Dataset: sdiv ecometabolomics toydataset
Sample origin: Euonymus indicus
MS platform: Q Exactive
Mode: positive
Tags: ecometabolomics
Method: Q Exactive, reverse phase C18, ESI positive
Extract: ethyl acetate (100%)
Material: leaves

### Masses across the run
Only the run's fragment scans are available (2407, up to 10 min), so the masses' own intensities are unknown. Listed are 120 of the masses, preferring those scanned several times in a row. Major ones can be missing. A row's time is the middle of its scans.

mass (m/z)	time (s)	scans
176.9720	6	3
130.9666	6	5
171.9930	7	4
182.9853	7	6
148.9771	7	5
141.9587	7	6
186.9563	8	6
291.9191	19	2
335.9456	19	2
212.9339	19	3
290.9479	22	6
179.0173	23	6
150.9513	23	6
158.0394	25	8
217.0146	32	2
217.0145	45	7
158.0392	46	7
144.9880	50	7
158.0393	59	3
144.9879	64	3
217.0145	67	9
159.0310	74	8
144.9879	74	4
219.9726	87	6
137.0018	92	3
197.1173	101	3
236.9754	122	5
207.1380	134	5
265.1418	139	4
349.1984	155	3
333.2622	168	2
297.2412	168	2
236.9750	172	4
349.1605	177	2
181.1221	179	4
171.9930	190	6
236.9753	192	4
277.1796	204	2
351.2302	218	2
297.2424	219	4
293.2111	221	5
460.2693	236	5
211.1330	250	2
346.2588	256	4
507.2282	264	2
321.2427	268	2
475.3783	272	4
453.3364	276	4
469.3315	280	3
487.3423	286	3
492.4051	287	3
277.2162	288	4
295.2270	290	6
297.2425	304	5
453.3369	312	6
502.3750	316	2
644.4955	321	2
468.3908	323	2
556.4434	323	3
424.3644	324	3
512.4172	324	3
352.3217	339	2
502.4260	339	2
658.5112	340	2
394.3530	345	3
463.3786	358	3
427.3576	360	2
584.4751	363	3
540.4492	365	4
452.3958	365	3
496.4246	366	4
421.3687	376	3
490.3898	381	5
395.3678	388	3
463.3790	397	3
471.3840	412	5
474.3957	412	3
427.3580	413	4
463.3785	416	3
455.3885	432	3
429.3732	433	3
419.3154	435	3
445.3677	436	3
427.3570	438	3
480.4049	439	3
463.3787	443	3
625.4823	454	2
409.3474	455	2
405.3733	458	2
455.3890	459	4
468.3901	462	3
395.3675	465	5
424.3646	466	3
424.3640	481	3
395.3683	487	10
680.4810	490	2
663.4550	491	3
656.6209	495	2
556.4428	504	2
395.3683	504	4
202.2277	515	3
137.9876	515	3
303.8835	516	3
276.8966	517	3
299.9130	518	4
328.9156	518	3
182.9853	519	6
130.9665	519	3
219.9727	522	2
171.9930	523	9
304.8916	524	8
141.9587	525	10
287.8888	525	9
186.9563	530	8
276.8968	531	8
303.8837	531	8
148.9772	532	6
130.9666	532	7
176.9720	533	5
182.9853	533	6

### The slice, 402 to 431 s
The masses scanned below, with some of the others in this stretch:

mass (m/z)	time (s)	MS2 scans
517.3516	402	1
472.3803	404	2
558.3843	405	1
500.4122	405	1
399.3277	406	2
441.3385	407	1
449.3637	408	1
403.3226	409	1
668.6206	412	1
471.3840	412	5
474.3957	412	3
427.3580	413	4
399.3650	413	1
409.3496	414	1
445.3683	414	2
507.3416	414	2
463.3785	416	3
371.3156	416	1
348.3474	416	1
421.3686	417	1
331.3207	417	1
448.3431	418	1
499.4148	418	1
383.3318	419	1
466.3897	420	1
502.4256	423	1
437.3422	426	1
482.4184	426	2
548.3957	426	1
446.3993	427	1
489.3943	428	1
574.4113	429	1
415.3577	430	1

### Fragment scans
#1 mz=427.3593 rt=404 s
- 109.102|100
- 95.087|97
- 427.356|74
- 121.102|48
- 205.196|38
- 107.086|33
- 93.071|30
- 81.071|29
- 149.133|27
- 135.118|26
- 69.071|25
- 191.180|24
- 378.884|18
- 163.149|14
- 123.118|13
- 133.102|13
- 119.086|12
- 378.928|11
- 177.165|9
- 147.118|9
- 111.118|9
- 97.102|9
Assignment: Low-mass fragments fit 163.149 C12H19+, 149.133 C11H17+, 147.118 C11H15+, 135.118 C10H15+, 133.102 C10H13+, 123.118 C9H15+, 121.102 C9H13+, 119.086 C9H11+, 111.118 C8H15+, 109.102 C8H13+, 107.086 C8H11+, 97.102 C7H13+.

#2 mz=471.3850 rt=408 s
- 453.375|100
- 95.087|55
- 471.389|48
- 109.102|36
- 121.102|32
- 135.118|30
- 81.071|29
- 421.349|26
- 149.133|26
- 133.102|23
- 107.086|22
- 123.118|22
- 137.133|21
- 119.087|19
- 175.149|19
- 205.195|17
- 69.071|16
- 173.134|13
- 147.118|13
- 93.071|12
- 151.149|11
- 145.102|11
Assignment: The ion is C31H51O3+.
Fragment ions: 69.071 C5H9+; 81.071 C6H9+; 93.071 C7H9+; 95.087 C7H11+; 107.086 C8H11+; 109.102 C8H13+; 119.087 C9H11+; 121.102 C9H13+; 123.118 C9H15+; 133.102 C10H13+; 135.118 C10H15+; 137.133 C10H17+; 145.102 C11H13+; 147.118 C11H15+; 149.133 C11H17+; 151.149 C11H19+; 173.134 C13H17+; 175.149 C13H19+; 205.195 C15H25+; 421.349 C30H45O+; 453.375 C31H49O2+ (loss of H2O); 471.389 C31H51O3+ precursor

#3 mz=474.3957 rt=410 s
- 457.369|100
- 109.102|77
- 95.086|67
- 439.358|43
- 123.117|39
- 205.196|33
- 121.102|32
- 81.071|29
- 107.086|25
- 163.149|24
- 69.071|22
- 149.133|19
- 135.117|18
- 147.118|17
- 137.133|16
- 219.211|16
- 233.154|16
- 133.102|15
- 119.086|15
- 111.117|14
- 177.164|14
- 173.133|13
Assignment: Ranked ion formulas (unconfirmed): C30H52NO3+, score 0.67. If C30H52NO3+: assigned ions: 457.369 C30H49O3+, 439.358 C30H47O2+, 233.154 C15H21O2+, 219.211 C16H27+, 205.196 C15H25+, 177.164 C13H21+, 173.133 C13H17+, 163.149 C12H19+, 149.133 C11H17+, 147.118 C11H15+, 137.133 C10H17+, 135.117 C10H15+, 133.102 C10H13+, 123.117 C9H15+, 121.102 C9H13+, 119.086 C9H11+, 111.117 C8H15+, 109.102 C8H13+, 107.086 C8H11+, 95.086 C7H11+, 81.071 C6H9+, 69.071 C5H9+.

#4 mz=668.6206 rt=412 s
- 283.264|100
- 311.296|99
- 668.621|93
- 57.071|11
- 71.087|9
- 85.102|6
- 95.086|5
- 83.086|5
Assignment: Best ion formula, uncertain: C41H82NO5+.
Fragment ions: 57.071 C4H9+; 71.087 C5H11+; 83.086 C6H11+; 85.102 C6H13+; 95.086 C7H11+; 283.264 C18H35O2+; 311.296 C20H39O2+; 668.621 C41H82NO5+ precursor

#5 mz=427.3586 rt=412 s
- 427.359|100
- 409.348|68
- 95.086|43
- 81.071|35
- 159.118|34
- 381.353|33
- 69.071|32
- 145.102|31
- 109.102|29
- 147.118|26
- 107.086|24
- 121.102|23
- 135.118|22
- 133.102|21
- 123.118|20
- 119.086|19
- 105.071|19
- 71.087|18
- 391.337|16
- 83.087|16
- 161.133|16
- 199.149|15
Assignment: The ion is C29H47O2+.
Fragment ions: 69.071 C5H9+; 71.087 C5H11+; 81.071 C6H9+; 83.087 C6H11+; 95.086 C7H11+; 105.071 C8H9+; 107.086 C8H11+; 109.102 C8H13+; 119.086 C9H11+; 121.102 C9H13+; 123.118 C9H15+; 133.102 C10H13+; 135.118 C10H15+; 145.102 C11H13+; 147.118 C11H15+; 159.118 C12H15+; 161.133 C12H17+; 199.149 C15H19+; 381.353 C28H45+ (loss of CH2O2); 391.337 C29H43+ (loss of 2 H2O); 409.348 C29H45O+ (loss of H2O); 427.359 C29H47O2+ precursor

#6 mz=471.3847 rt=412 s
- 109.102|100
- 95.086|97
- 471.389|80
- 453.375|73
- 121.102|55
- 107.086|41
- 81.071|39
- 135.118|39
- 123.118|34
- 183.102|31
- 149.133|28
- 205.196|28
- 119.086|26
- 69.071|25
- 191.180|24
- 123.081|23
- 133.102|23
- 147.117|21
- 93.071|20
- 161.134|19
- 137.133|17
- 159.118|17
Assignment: Precursor loses H2O to 453.375. Low-mass fragments fit 159.118 C12H15+, 149.133 C11H17+, 147.117 C11H15+, 137.133 C10H17+, 135.118 C10H15+, 133.102 C10H13+, 123.118 C9H15+, 123.081 C8H11O+, 121.102 C9H13+, 119.086 C9H11+, 109.102 C8H13+, 107.086 C8H11+.

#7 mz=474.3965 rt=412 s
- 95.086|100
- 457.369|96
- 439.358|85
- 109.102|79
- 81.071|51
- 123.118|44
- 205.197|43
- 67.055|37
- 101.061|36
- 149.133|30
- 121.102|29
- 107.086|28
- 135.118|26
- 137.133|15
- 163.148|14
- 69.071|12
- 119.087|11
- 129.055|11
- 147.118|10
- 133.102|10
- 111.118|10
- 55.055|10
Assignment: Low-mass fragments fit 163.148 C12H19+, 149.133 C11H17+, 147.118 C11H15+, 137.133 C10H17+, 135.118 C10H15+, 133.102 C10H13+, 129.055 C6H9O3+, 121.102 C9H13+, 111.118 C8H15+, 109.102 C8H13+, 107.086 C8H11+, 101.061 C5H9O2+, 95.086 C7H11+.

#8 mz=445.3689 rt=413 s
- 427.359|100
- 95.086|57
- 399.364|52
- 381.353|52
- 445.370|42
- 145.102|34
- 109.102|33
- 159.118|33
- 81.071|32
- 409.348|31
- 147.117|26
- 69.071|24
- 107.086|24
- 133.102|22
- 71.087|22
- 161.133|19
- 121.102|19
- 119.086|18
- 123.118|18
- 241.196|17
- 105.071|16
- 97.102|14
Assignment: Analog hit: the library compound | CC(C)CCCC(C)C1CCC2C3CC4OC45CC(O)CCC5(C)C3CCC12C | [M+H]+ | delta +42.0106 | +C2H2O. Formula C29H48O3, [M+H]+. The link is tentative.
Fragment ions: 69.071 C5H9+; 71.087 C5H11+; 81.071 C6H9+; 95.086 C7H11+; 97.102 C7H13+; 105.071 C8H9+; 107.086 C8H11+; 109.102 C8H13+; 119.086 C9H11+; 121.102 C9H13+; 123.118 C9H15+; 133.102 C10H13+; 145.102 C11H13+; 147.117 C11H15+; 159.118 C12H15+; 161.133 C12H17+; 241.196 C18H25+; 409.348 C29H45O+ (loss of 2 H2O); 427.359 C29H47O2+ (loss of H2O); 445.370 C29H49O3+ precursor

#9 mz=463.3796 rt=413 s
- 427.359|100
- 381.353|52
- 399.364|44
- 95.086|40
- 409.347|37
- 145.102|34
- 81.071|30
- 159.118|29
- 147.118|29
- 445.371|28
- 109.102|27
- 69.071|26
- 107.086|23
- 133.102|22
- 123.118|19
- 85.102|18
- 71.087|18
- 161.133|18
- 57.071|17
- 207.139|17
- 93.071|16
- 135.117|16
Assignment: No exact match. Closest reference: cholestan-6-oxo-3,5-diol (LMST01010126), CC(C)CCCC(C)C1CCC2C3CC(=O)C4(O)CC(O)CCC4(C)C3CCC12C ([M+H]+ 419.3520), shifted by +44.0262 (+C2H4O). So [M+H]+ of C29H50O4. Treat the relationship as a lead only.
Fragment ions: 69.071 C5H9+; 71.087 C5H11+; 81.071 C6H9+; 85.102 C6H13+; 93.071 C7H9+; 95.086 C7H11+; 107.086 C8H11+; 109.102 C8H13+; 123.118 C9H15+; 133.102 C10H13+; 135.117 C10H15+; 145.102 C11H13+; 147.118 C11H15+; 159.118 C12H15+; 161.133 C12H17+; 399.364 C28H47O+ (loss of CH2O2 + H2O); 409.347 C29H45O+ (loss of 3 H2O); 427.359 C29H47O2+ (loss of 2 H2O); 445.371 C29H49O3+ (loss of H2O)

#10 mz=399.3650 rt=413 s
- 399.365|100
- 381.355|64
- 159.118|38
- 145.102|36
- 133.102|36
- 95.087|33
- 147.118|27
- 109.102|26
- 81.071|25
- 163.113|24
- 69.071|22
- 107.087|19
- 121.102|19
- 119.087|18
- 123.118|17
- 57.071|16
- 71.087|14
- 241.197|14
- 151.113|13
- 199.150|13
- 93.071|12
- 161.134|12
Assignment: Precursor loses H2O to 381.355. Low-mass fragments fit 147.118 C11H15+, 145.102 C11H13+, 133.102 C10H13+, 119.087 C9H11+.

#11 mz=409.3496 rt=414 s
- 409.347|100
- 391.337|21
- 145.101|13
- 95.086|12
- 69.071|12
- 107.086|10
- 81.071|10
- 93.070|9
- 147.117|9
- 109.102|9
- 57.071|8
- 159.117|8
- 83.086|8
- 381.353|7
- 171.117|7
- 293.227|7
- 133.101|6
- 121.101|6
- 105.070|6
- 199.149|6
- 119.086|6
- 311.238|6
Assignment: Low-mass fragments fit 171.117 C13H15+, 147.117 C11H15+, 145.101 C11H13+, 133.101 C10H13+, 121.101 C9H13+, 119.086 C9H11+, 109.102 C8H13+, 107.086 C8H11+, 105.070 C8H9+, 95.086 C7H11+, 93.070 C7H9+, 83.086 C6H11+, 81.071 C6H9+.

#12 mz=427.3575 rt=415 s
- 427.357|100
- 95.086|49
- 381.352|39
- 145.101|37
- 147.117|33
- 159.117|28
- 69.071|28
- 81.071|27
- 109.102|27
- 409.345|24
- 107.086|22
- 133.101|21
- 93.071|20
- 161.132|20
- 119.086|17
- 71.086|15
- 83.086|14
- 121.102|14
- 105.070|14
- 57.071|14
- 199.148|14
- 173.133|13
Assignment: Comes out with scan 8, and together they fit one molecule, C29H48O3, as [M+H]+ there and [M+H-H2O]+ here. So this ion is probably C29H47O2+.
Fragment ions: 57.071 C4H9+; 69.071 C5H9+; 71.086 C5H11+; 81.071 C6H9+; 83.086 C6H11+; 93.071 C7H9+; 95.086 C7H11+; 105.070 C8H9+; 107.086 C8H11+; 109.102 C8H13+; 119.086 C9H11+; 121.102 C9H13+; 133.101 C10H13+; 145.101 C11H13+; 147.117 C11H15+; 159.117 C12H15+; 161.132 C12H17+; 173.133 C13H17+; 199.148 C15H19+; 381.352 C28H45+ (loss of CH2O2); 427.357 C29H47O2+ precursor

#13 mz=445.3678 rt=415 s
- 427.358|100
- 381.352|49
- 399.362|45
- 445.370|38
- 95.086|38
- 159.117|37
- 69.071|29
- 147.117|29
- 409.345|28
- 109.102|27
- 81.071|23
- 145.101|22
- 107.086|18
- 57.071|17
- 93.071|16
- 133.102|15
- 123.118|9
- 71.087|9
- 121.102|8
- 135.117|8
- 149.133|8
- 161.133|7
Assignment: Appears at about the same time as scan 9, and together they fit one molecule, C29H50O4, as [M+H]+ there and [M+H-H2O]+ here. That would make the ion C29H49O3+.
Fragment ions: 57.071 C4H9+; 69.071 C5H9+; 71.087 C5H11+; 81.071 C6H9+; 93.071 C7H9+; 95.086 C7H11+; 107.086 C8H11+; 109.102 C8H13+; 121.102 C9H13+; 123.118 C9H15+; 133.102 C10H13+; 135.117 C10H15+; 145.101 C11H13+; 147.117 C11H15+; 149.133 C11H17+; 159.117 C12H15+; 161.133 C12H17+; 427.358 C29H47O2+ (loss of H2O); 445.370 C29H49O3+ precursor

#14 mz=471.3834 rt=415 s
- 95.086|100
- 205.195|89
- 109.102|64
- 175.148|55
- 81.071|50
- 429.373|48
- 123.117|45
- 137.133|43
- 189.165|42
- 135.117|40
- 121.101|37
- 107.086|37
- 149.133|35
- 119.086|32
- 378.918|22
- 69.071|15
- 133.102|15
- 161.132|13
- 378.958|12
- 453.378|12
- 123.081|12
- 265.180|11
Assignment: Likely formula C31H50O3 ([M+H]+, ion C31H51O3+).
Ranked candidates for C31H50O3 [M+H]+: COC(=O)C1(C)C(O)CCC2(C)C1CCC1(C)C2CC=C2C3C(C)C(C)CCC3(C)CCC21C 7%; COC(=O)C1C2CC3(CCC4(C)C(CCC5C6(C)CCCC(C)(C)C6CCC54C)C3C1C)CO2 5%; COC(=O)C1(C)C(O)CCC2(C)C1CCC1(C)C2CC=C2C3CC(C)(C)CCC3(C)CCC21C 3%; something else 85%
Fragment ions: 69.071 C5H9+; 81.071 C6H9+; 95.086 C7H11+; 107.086 C8H11+; 109.102 C8H13+; 119.086 C9H11+; 121.101 C9H13+; 123.081 C8H11O+; 123.117 C9H15+; 133.102 C10H13+; 135.117 C10H15+; 137.133 C10H17+; 149.133 C11H17+; 161.132 C12H17+; 175.148 C13H19+; 189.165 C14H21+; 205.195 C15H25+; 429.373 C29H49O2+ (loss of C2H2O)

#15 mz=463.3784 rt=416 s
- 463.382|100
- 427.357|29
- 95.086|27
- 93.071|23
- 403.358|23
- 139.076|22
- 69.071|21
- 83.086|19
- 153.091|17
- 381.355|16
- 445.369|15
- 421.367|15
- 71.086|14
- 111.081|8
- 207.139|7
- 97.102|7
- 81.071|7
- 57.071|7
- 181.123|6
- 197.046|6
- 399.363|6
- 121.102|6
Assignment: The ion is C29H51O4+.
Fragment ions: 57.071 C4H9+; 69.071 C5H9+; 71.086 C5H11+; 81.071 C6H9+; 83.086 C6H11+; 93.071 C7H9+; 95.086 C7H11+; 97.102 C7H13+; 111.081 C7H11O+; 121.102 C9H13+; 139.076 C8H11O2+; 153.091 C9H13O2+; 181.123 C11H17O2+; 207.139 C13H19O2+; 399.363 C28H47O+ (loss of CH2O2 + H2O); 403.358 C27H47O2+ (loss of C2H4O2); 427.357 C29H47O2+ (loss of 2 H2O); 445.369 C29H49O3+ (loss of H2O); 463.382 C29H51O4+ precursor

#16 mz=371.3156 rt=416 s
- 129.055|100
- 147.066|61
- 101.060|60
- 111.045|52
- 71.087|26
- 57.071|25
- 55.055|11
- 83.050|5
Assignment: Level 2: Di(2-ethylhexyl) adipate | C22H42O4 | [M+H]+ | CCCCC(CC)COC(=O)CCCCC(=O)OCC(CC)CCCC No standard was run, so an isomer is possible.
Fragment ions: 55.055 C4H7+; 57.071 C4H9+ (piece *CCCC); 71.087 C5H11+; 83.050 C5H7O+; 101.060 C5H9O2+; 111.045 C6H7O2+; 129.055 C6H9O3+; 147.066 C6H11O4+

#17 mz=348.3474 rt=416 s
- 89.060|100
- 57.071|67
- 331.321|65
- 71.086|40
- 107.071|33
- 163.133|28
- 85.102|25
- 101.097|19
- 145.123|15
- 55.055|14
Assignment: Likely formula C20H42O3 ([M+NH4]+, ion C20H46NO3+). Likely class: Organooxygen compounds.
Ranked candidates for C20H42O3 [M+NH4]+: 1-[2-(2-butoxyethoxy)ethoxy]dodecane, CCCCCCCCCCCCOCCOCCOCCCC 44%; something else 56%
Fragment ions: 55.055 C4H7+; 57.071 C4H9+; 71.086 C5H11+; 85.102 C6H13+; 101.097 C6H13O+; 107.071 C4H11O3+; 145.123 C8H17O2+; 163.133 C8H19O3+ (loss of C12H27N); 331.321 C20H43O3+ (loss of NH3)

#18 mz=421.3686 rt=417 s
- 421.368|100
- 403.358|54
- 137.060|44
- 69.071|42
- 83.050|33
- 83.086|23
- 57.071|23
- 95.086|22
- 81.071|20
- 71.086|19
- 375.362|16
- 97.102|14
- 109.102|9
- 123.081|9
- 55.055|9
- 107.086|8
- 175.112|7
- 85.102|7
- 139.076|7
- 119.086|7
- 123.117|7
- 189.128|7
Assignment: Likely formula C27H48O3 ([M+H]+, ion C27H49O3+).
Fragment ions: 55.055 C4H7+; 57.071 C4H9+; 69.071 C5H9+; 71.086 C5H11+; 81.071 C6H9+; 83.050 C5H7O+; 83.086 C6H11+; 85.102 C6H13+; 95.086 C7H11+; 97.102 C7H13+; 107.086 C8H11+; 109.102 C8H13+; 119.086 C9H11+; 123.081 C8H11O+; 123.117 C9H15+; 137.060 C8H9O2+; 139.076 C8H11O2+; 175.112 C12H15O+; 189.128 C13H17O+; 403.358 C27H47O2+ (loss of H2O); 421.368 C27H49O3+ precursor

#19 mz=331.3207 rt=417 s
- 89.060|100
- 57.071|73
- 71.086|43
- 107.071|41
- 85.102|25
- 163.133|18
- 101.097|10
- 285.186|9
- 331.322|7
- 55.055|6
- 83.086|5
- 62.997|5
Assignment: Appears at about the same time as scan 17, and the two masses fit one molecule, C20H42O3, as [M+NH4]+ there and [M+H]+ here. That would make the ion C20H43O3+.
Ranked candidates for C20H42O3 [M+H]+: 1-[2-(2-butoxyethoxy)ethoxy]dodecane, CCCCCCCCCCCCOCCOCCOCCCC 49%; 2-(2-hexadecoxyethoxy)ethanol, CCCCCCCCCCCCCCCCOCCOCCO 9%; something else 42%
Fragment ions: 55.055 C4H7+; 57.071 C4H9+; 71.086 C5H11+; 83.086 C6H11+; 85.102 C6H13+; 101.097 C6H13O+; 107.071 C4H11O3+; 163.133 C8H19O3+ (loss of C12H24); 331.322 C20H43O3+ precursor

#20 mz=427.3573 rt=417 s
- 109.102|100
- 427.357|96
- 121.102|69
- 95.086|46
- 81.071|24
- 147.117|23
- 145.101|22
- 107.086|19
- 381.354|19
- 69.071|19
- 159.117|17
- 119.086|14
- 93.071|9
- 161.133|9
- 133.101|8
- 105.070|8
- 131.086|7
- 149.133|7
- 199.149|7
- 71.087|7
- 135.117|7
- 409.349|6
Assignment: Comes out with scan 8, and together they fit one molecule, C29H48O3, as [M+H]+ there and [M+H-H2O]+ here. The ion is then C29H47O2+.
Fragment ions: 69.071 C5H9+; 71.087 C5H11+; 81.071 C6H9+; 93.071 C7H9+; 95.086 C7H11+; 105.070 C8H9+; 107.086 C8H11+; 109.102 C8H13+; 119.086 C9H11+; 121.102 C9H13+; 131.086 C10H11+; 133.101 C10H13+; 135.117 C10H15+; 145.101 C11H13+; 147.117 C11H15+; 149.133 C11H17+; 159.117 C12H15+; 161.133 C12H17+; 199.149 C15H19+; 381.354 C28H45+ (loss of CH2O2); 409.349 C29H45O+ (loss of H2O); 427.357 C29H47O2+ precursor

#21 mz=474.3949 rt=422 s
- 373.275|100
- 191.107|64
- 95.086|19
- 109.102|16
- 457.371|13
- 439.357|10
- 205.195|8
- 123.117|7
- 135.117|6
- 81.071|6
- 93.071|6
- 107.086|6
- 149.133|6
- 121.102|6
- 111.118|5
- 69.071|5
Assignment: The ion is C30H52NO3+.
Fragment ions: 69.071 C5H9+; 81.071 C6H9+; 93.071 C7H9+; 95.086 C7H11+; 107.086 C8H11+; 109.102 C8H13+; 111.118 C8H15+; 121.102 C9H13+; 123.117 C9H15+; 135.117 C10H15+; 149.133 C11H17+; 191.107 C12H15O2+; 205.195 C15H25+; 373.275 C24H37O3+ (loss of C6H15N); 439.357 C30H47O2+ (loss of H2O + NH3); 457.371 C30H49O3+ (loss of NH3)

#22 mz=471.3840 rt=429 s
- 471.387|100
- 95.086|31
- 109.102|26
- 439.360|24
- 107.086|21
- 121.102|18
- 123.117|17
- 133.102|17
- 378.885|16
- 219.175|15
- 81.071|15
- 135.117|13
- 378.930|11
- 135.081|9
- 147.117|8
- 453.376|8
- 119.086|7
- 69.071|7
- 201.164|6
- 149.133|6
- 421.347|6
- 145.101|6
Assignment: Likely formula C31H50O3 ([M+H]+, ion C31H51O3+).
Fragment ions: 69.071 C5H9+; 81.071 C6H9+; 95.086 C7H11+; 107.086 C8H11+; 109.102 C8H13+; 119.086 C9H11+; 121.102 C9H13+; 123.117 C9H15+; 133.102 C10H13+; 135.081 C9H11O+; 135.117 C10H15+; 145.101 C11H13+; 147.117 C11H15+; 149.133 C11H17+; 201.164 C15H21+; 219.175 C15H23O+; 421.347 C30H45O+; 439.360 C30H47O2+ (loss of CH4O); 471.387 C31H51O3+ precursor

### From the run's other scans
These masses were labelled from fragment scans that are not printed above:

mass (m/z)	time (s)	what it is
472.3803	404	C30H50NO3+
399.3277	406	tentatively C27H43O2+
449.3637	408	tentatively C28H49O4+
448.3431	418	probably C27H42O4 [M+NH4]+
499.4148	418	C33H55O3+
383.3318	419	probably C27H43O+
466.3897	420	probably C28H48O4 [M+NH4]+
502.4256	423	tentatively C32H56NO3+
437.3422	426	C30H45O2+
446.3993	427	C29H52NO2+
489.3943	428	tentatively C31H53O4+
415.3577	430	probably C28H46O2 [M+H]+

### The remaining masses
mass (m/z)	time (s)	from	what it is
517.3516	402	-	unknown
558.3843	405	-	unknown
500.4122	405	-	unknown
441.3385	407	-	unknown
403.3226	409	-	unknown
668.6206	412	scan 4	tentatively C41H82NO5+
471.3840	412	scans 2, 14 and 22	probably C31H50O3 [M+H]+
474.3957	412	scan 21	C30H52NO3+
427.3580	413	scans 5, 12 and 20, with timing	probably [M+H-2H2O]+ of the molecule that gives 463.3785 (C29H50O4)
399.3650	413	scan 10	unknown
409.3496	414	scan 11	unknown
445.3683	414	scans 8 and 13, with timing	probably [M+H-H2O]+ of the molecule that gives 463.3785 (C29H50O4)
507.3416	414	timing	probably [M+2Na-H]+ of the molecule that gives 463.3785 (C29H50O4)
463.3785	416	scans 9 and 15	probably C29H50O4 [M+H]+
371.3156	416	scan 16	putatively Di(2-ethylhexyl) adipate, C22H42O4 [M+H]+, usually a lab contaminant
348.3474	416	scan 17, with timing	probably [M+NH4]+ of the molecule that gives 331.3207 (C20H42O3)
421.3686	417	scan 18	probably C27H48O3 [M+H]+
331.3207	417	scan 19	probably C20H42O3 [M+H]+
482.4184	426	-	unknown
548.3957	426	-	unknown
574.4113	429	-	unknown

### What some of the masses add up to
- At 416 s, 4 masses probably come from one molecule, C29H50O4: 463.3785 [M+H]+, 445.3683 [M+H-H2O]+, 427.3580 [M+H-2H2O]+ and 507.3416 [M+2Na-H]+.
- At 417 s, 2 masses probably come from one molecule, C20H42O3: 331.3207 [M+H]+ and 348.3474 [M+NH4]+.